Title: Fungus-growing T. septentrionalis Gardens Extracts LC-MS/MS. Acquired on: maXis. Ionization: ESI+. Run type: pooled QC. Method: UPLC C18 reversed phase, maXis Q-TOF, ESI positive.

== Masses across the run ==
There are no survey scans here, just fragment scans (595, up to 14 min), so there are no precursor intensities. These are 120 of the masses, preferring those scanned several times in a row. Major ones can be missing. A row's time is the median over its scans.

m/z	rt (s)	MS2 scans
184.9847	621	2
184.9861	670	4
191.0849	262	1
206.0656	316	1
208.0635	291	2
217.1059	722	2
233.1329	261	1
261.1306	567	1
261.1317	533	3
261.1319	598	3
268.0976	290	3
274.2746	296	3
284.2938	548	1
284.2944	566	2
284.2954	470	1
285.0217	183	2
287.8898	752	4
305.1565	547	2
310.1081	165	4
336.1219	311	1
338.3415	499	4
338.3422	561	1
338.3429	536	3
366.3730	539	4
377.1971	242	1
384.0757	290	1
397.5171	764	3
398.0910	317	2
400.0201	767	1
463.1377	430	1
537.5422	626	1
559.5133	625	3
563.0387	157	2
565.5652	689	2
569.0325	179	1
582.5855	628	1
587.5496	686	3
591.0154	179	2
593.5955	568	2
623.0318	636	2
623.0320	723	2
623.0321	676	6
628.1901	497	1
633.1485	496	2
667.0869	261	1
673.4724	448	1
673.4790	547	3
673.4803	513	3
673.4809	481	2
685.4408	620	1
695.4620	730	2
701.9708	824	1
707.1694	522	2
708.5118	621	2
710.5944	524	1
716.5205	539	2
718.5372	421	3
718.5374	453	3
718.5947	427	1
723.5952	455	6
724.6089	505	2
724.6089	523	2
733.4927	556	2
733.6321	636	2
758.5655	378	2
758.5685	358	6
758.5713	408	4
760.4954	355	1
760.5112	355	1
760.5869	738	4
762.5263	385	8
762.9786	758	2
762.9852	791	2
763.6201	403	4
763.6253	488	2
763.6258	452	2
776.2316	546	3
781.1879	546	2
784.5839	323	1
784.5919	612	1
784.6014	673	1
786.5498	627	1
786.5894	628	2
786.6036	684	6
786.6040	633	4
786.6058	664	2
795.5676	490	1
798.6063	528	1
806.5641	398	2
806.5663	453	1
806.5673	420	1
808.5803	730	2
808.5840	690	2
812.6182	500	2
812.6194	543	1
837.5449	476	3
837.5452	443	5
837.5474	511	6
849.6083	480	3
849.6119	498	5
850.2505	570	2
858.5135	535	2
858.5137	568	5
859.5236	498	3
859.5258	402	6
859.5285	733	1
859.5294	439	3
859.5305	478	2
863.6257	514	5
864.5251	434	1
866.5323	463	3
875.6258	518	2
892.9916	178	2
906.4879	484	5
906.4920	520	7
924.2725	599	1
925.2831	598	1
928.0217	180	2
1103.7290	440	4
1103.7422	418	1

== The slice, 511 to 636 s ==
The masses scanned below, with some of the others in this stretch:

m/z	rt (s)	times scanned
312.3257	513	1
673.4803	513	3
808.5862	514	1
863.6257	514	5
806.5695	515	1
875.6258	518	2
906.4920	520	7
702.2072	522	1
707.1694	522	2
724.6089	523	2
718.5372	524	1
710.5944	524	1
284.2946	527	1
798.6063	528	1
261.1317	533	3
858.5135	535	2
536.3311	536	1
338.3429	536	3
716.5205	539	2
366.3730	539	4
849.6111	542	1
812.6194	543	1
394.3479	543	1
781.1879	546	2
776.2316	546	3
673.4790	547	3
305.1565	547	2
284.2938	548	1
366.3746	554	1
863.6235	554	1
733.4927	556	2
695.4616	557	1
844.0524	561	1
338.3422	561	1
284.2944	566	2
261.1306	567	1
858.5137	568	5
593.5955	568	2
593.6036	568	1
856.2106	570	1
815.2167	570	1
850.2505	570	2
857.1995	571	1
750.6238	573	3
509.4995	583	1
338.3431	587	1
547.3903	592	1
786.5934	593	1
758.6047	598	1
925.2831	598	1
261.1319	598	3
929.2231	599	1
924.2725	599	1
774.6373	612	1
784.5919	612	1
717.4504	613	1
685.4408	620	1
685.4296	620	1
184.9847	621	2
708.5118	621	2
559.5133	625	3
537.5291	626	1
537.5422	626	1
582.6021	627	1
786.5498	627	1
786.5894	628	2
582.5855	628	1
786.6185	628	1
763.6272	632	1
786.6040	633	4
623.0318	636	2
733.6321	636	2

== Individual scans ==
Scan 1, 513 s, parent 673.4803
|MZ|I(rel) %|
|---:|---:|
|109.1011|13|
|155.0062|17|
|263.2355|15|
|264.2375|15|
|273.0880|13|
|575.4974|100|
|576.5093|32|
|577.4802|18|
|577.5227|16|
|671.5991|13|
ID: Composition C37H70O8P+; not identified further. Some main peaks are unassigned, so the spectrum may be mixed.

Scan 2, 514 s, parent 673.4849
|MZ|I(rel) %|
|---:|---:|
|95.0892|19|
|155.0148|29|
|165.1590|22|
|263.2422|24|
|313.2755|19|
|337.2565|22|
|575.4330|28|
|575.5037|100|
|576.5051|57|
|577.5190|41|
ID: Best ion formula, uncertain: C37H70O8P+. A better scan would help confirm this.

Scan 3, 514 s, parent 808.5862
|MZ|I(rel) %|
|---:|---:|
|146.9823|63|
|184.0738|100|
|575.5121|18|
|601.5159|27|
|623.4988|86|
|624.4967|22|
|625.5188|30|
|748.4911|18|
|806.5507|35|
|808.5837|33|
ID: Best ion formula, uncertain: C46H83NO8P+. Class: Glycerophospholipids.
Peak assignments: m/z 184.0738 C5H15NO4P+; m/z 623.4988 C34H72O7P+; m/z 808.5837 C46H83NO8P+ precursor

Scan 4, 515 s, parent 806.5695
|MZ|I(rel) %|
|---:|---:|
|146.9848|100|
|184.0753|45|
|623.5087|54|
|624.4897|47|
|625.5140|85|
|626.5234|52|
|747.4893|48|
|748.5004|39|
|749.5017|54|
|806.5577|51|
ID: Probably PC 38:6, C46H80NO8P, as [M+H]+.
Peak assignments: m/z 146.9848 C4H4O4P+; m/z 184.0753 C12H10NO+; m/z 626.5234 C37H73NO4P+; m/z 748.5004 C43H73O8P+•; m/z 749.5017 C42H72NO8P+•

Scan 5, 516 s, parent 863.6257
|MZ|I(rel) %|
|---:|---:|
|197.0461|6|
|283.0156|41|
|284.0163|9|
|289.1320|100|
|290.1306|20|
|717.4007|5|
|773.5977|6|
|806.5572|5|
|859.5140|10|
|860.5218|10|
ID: Best ion formula, uncertain: C49H88N2O8P+.

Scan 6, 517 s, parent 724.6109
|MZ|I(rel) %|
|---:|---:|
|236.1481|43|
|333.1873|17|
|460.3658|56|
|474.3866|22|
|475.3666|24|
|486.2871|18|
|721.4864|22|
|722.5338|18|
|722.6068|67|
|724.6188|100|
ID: Lipid: DGTS 33:1 (C43H81NO7, [M+H]+). Only the total of carbons and double bonds is known.
Peak assignments: m/z 236.1481 C10H22NO5+; m/z 460.3658 C25H50NO6+; m/z 475.3666 C26H51O7+

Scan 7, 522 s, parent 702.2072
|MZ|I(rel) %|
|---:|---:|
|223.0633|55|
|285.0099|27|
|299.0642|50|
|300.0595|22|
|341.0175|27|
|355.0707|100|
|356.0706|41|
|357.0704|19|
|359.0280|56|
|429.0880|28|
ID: Likely siloxane background ion.

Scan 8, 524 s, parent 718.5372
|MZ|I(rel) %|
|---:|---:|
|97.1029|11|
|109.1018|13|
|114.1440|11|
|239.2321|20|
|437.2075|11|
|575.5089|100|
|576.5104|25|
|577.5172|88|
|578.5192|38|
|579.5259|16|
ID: Composition C39H77NO8P+; not identified further.

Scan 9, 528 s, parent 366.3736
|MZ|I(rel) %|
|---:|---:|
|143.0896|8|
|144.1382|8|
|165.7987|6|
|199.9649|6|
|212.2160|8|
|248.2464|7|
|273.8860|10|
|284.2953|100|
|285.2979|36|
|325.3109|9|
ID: Best ion formula, uncertain: C24H48NO+. A better scan would help confirm this.
Peak assignments: m/z 144.1382 C8H18NO+; m/z 284.2953 C18H38NO+ (loss of C6H10)

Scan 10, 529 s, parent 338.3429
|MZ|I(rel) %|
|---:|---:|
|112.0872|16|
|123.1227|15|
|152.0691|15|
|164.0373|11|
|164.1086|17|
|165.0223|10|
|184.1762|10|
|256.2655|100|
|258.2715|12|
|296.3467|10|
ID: Tentatively N-cyclohexylhexadecanamide, CCCCCCCCCCCCCCCC(=O)NC1CCCCC1 or a related isomer (C22H43NO, [M+H]+). A better scan would help confirm this.
Peak assignments: m/z 256.2655 C16H34NO+ (loss of C6H10)

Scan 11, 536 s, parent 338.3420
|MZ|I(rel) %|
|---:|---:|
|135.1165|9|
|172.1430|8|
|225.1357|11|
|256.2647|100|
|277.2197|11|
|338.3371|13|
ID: Composition C22H44NO+; not identified further.
Peak assignments: m/z 135.1165 C10H15+; m/z 256.2647 C16H34NO+ (loss of C6H10)
Ranked candidates for C22H43NO [M+H]+: N-cyclohexylhexadecanamide, CCCCCCCCCCCCCCCC(=O)NC1CCCCC1, p=18%; something else, p=82%

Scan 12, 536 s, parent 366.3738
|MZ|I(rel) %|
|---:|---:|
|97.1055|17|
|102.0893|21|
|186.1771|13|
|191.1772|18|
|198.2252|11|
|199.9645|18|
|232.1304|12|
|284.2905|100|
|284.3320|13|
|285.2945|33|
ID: Best ion formula, uncertain: C24H48NO+. Some main peaks are unassigned, so the spectrum may be mixed.

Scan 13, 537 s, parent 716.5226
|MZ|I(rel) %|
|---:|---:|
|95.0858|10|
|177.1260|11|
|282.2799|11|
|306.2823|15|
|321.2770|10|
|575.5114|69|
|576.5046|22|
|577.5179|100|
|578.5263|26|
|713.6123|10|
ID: Probably PE 34:2, C39H74NO8P, as [M+H]+.
Peak assignments: m/z 95.0858 C7H11+; m/z 282.2799 C18H36NO+; m/z 321.2770 C21H37O2+; m/z 577.5179 C37H69O4+

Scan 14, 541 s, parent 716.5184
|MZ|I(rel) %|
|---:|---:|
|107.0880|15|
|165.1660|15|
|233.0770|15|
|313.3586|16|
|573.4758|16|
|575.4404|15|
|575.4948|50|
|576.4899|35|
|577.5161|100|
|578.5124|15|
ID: Likely formula C39H74NO8P ([M+H]+, ion C39H75NO8P+). Class: Glycerophospholipids.
Peak assignments: m/z 233.0770 C6H18O7P+; m/z 577.5161 C37H69O4+; m/z 578.5124 C36H68NO4+

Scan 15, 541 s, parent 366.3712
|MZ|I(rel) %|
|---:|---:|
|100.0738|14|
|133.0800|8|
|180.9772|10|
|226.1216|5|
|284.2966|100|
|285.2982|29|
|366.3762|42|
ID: [M+H]+ of C24H47NO; probably N-cyclohexyloctadecanamide, CCCCCCCCCCCCCCCCCC(=O)NC1CCCCC1 or a near isomer. A better scan would help confirm this.
Peak assignments: m/z 284.2966 C18H38NO+ (loss of C6H10); m/z 366.3762 C24H48NO+ precursor

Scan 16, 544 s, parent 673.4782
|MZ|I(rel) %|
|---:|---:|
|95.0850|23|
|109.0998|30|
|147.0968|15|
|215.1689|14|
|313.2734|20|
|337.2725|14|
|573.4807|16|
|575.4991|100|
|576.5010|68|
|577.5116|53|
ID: Composition C37H70O8P+; not identified further.

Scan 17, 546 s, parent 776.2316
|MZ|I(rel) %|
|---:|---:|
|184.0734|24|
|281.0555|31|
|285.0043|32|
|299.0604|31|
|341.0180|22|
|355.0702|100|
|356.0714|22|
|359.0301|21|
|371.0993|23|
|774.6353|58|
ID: Likely siloxane background ion. A better scan would help confirm this.

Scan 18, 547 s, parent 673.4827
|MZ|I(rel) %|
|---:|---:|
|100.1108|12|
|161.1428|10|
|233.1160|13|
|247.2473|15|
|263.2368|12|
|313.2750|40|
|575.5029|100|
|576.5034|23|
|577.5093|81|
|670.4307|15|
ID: Likely formula C37H69O8P ([M+H]+, ion C37H70O8P+). Class: Glycerophospholipids.
Peak assignments: m/z 233.1160 C14H17O3+; m/z 263.2368 C18H31O+; m/z 313.2750 C19H37O3+; m/z 575.5029 C37H67O4+ (loss of H3PO4)

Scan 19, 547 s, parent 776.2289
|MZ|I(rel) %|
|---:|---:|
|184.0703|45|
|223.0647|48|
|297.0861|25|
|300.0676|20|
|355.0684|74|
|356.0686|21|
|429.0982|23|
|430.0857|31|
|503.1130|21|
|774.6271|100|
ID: Likely siloxane background ion. A better scan would help confirm this.

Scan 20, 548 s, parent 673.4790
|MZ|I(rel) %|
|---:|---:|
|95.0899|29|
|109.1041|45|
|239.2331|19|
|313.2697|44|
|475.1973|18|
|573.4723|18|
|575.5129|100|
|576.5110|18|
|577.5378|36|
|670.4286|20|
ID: Best ion formula, uncertain: C37H70O8P+. A better scan would help confirm this. Some main peaks are unassigned, so the spectrum may be mixed.

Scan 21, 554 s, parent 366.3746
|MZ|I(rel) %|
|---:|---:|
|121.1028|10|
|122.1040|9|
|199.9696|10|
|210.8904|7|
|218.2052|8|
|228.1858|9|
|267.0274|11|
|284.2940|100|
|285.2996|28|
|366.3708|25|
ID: [M+H]+ of C24H47NO; probably N-cyclohexyloctadecanamide, CCCCCCCCCCCCCCCCCC(=O)NC1CCCCC1 or a near isomer. A better scan would help confirm this.
Peak assignments: m/z 284.2940 C18H38NO+ (loss of C6H10); m/z 366.3708 C24H48NO+ precursor

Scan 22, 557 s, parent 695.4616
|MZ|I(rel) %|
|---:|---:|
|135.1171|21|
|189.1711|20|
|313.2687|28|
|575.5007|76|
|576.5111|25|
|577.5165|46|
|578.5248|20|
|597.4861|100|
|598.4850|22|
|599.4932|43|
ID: Probably PA 34:2, C37H69O8P, as [M+Na]+.

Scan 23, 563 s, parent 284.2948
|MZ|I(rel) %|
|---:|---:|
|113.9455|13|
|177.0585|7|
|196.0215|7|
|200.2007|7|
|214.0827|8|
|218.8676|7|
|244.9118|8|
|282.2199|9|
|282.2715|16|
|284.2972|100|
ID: Best ion formula, uncertain: C18H38NO+.

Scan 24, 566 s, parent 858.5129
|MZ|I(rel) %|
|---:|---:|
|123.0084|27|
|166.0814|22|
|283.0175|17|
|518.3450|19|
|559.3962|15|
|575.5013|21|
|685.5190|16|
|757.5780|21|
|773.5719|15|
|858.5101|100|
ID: A weak lead: PI 34:2, C43H79O13P, [M+Na]+. What was isolated is the M+1 isotope of that ion.

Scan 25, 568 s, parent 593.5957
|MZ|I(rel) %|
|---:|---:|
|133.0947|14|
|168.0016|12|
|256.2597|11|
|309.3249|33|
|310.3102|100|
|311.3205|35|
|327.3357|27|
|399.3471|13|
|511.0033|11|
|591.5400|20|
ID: Best ion formula, uncertain: C38H77N2O2+. A better scan would help confirm this.
Peak assignments: m/z 309.3249 C20H41N2+; m/z 310.3102 C20H40NO+; m/z 327.3357 C20H43N2O+
Ranked candidates for C38H76N2O2 [M+H]+: CCCCCCCCCCCCCCCCCC(=O)NCCNC(=O)CCCCCCCCCCCCCCCCC, p=24%; CC(C)CCCCCCCCCCCCCCC(=O)NCCNC(=O)CCCCCCCCCCCCCCC(C)C, p=4%; something else, p=72%

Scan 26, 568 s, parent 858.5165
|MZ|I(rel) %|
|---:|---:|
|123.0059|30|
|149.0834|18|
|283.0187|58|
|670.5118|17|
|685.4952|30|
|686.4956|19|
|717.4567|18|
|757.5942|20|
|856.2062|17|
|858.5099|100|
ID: A weak lead: PI 34:2, C43H79O13P, [M+Na]+. What was isolated is the M+1 isotope of that ion.

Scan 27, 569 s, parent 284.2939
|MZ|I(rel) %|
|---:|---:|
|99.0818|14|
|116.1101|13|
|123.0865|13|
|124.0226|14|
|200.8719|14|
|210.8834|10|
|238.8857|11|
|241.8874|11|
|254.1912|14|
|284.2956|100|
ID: Best ion formula, uncertain: C18H38NO+.

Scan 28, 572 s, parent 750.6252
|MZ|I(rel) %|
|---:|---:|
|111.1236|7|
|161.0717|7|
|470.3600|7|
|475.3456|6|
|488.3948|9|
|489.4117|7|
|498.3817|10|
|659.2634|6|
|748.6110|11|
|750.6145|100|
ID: Best ion formula, uncertain: C45H84NO7+.

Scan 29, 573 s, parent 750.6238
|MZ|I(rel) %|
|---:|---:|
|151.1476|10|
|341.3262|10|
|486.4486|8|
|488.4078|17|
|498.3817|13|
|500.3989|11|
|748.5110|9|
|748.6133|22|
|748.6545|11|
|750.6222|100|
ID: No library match. Candidate ion formulas, none certain: C45H84NO7+ 0.40.

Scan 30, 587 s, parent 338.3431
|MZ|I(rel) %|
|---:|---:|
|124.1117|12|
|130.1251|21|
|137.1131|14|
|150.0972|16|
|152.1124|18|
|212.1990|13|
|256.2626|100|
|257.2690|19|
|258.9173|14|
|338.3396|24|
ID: Composition C22H44NO+; not identified further. A better scan would help confirm this.

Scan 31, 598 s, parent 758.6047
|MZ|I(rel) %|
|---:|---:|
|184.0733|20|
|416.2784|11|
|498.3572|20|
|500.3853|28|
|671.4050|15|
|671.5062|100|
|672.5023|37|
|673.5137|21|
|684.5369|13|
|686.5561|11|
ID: Best ion formula, uncertain: C43H85NO7P+.
Peak assignments: m/z 184.0733 C5H15NO4P+; m/z 498.3572 C24H53NO7P+; m/z 500.3853 C28H55NO4P+; m/z 671.5062 C38H72O7P+ (loss of C5H13N); m/z 673.5137 C38H74O7P+ (loss of C5H11N); m/z 684.5369 C39H75NO6P+ (loss of C4H10O)

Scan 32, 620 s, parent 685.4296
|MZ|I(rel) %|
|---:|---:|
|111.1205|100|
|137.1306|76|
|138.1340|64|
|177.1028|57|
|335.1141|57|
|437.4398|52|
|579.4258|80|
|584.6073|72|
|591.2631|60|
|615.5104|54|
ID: Best ion formula, uncertain: C42H63NaO4P+. This ion alone may not settle the call.

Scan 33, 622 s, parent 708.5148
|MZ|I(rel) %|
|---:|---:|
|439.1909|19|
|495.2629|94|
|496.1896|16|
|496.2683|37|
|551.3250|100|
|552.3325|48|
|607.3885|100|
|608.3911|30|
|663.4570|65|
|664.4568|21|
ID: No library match. Candidate ion formulas, none certain: C37H75NO9P+ 0.35. Precursor loses C2H7N to 663.4570.

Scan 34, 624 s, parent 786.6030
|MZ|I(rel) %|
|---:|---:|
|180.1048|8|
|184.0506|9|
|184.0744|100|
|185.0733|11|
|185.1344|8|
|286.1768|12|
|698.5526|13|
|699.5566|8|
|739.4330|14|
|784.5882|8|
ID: phosphatidylcholine; PC 36:2; C44H84NO8P; [M+H]+.
Peak assignments: m/z 286.1768 C11H29NO5P+

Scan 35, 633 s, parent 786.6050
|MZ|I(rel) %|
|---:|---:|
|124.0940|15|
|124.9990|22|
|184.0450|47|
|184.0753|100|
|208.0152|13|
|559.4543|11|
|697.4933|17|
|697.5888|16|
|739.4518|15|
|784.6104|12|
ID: Best ion formula, uncertain: C44H85NO8P+. A better scan would help confirm this.
Peak assignments: m/z 124.9990 C2H6O4P+; m/z 184.0753 C12H10NO+; m/z 208.0152 C9H7NO3P+; m/z 697.5888 C42H82O5P+ (loss of C2H3NO3)

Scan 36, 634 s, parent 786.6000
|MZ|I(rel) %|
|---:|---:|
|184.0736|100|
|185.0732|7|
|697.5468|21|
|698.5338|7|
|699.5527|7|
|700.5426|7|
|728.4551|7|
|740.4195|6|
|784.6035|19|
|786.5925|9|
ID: PC 36:2, C44H84NO8P, [M+H]+; phosphatidylcholine by its class-specific fragments.
Peak assignments: m/z 184.0736 C5H15NO4P+; m/z 700.5426 C43H75NO4P+; m/z 786.5925 C44H85NO8P+ precursor

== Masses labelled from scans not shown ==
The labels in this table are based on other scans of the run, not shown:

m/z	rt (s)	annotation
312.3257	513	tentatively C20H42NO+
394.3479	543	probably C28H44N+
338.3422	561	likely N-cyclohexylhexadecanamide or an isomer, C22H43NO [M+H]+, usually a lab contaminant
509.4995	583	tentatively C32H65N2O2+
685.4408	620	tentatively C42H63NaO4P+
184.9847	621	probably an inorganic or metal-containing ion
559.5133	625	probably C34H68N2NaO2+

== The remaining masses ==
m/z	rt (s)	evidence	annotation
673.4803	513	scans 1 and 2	probably C37H70O8P+ (the spectrum may be mixed)
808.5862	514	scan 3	tentatively C46H83NO8P+
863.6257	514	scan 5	tentatively C49H88N2O8P+
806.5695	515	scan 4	likely PC 38:6, C46H80NO8P [M+H]+
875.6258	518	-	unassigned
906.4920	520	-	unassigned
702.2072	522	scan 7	probably a siloxane background ion
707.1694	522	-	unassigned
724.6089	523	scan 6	DGTS 33:1, C43H81NO7 [M+H]+
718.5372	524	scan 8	probably C39H77NO8P+
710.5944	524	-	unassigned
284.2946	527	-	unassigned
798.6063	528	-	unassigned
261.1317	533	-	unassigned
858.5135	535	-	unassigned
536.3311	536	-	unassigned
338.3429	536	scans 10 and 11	tentatively N-cyclohexylhexadecanamide or an isomer, C22H43NO [M+H]+, usually a lab contaminant
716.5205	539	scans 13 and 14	likely PE 34:2, C39H74NO8P [M+H]+
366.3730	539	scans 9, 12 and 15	likely N-cyclohexyloctadecanamide or an isomer, C24H47NO [M+H]+, usually a lab contaminant
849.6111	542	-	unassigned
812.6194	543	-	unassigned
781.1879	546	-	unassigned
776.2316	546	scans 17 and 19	probably a siloxane background ion
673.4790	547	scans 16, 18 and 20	probably C37H69O8P [M+H]+
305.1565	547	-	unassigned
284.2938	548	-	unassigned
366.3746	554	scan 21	likely N-cyclohexyloctadecanamide or an isomer, C24H47NO [M+H]+, usually a lab contaminant
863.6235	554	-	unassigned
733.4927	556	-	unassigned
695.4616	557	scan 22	likely PA 34:2, C37H69O8P [M+Na]+
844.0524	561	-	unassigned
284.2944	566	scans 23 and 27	tentatively C18H38NO+
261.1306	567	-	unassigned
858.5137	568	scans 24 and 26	perhaps an isotope peak of C43H79NaO13P+
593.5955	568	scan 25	tentatively C38H77N2O2+
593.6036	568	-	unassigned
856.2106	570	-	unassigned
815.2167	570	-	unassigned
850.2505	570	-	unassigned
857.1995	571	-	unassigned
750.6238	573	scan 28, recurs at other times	tentatively C45H84NO7+ (perhaps background, or a peak's tail)
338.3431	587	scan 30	probably C22H44NO+
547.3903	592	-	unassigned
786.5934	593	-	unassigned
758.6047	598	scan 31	tentatively C43H85NO7P+
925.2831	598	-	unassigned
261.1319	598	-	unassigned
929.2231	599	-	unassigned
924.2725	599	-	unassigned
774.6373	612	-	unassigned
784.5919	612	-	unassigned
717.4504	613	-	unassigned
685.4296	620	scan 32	tentatively C42H63NaO4P+
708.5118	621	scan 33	unassigned
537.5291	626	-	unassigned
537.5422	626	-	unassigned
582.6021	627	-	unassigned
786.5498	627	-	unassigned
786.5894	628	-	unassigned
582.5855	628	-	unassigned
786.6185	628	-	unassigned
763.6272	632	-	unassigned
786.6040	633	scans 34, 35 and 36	PC 36:2, C44H84NO8P [M+H]+
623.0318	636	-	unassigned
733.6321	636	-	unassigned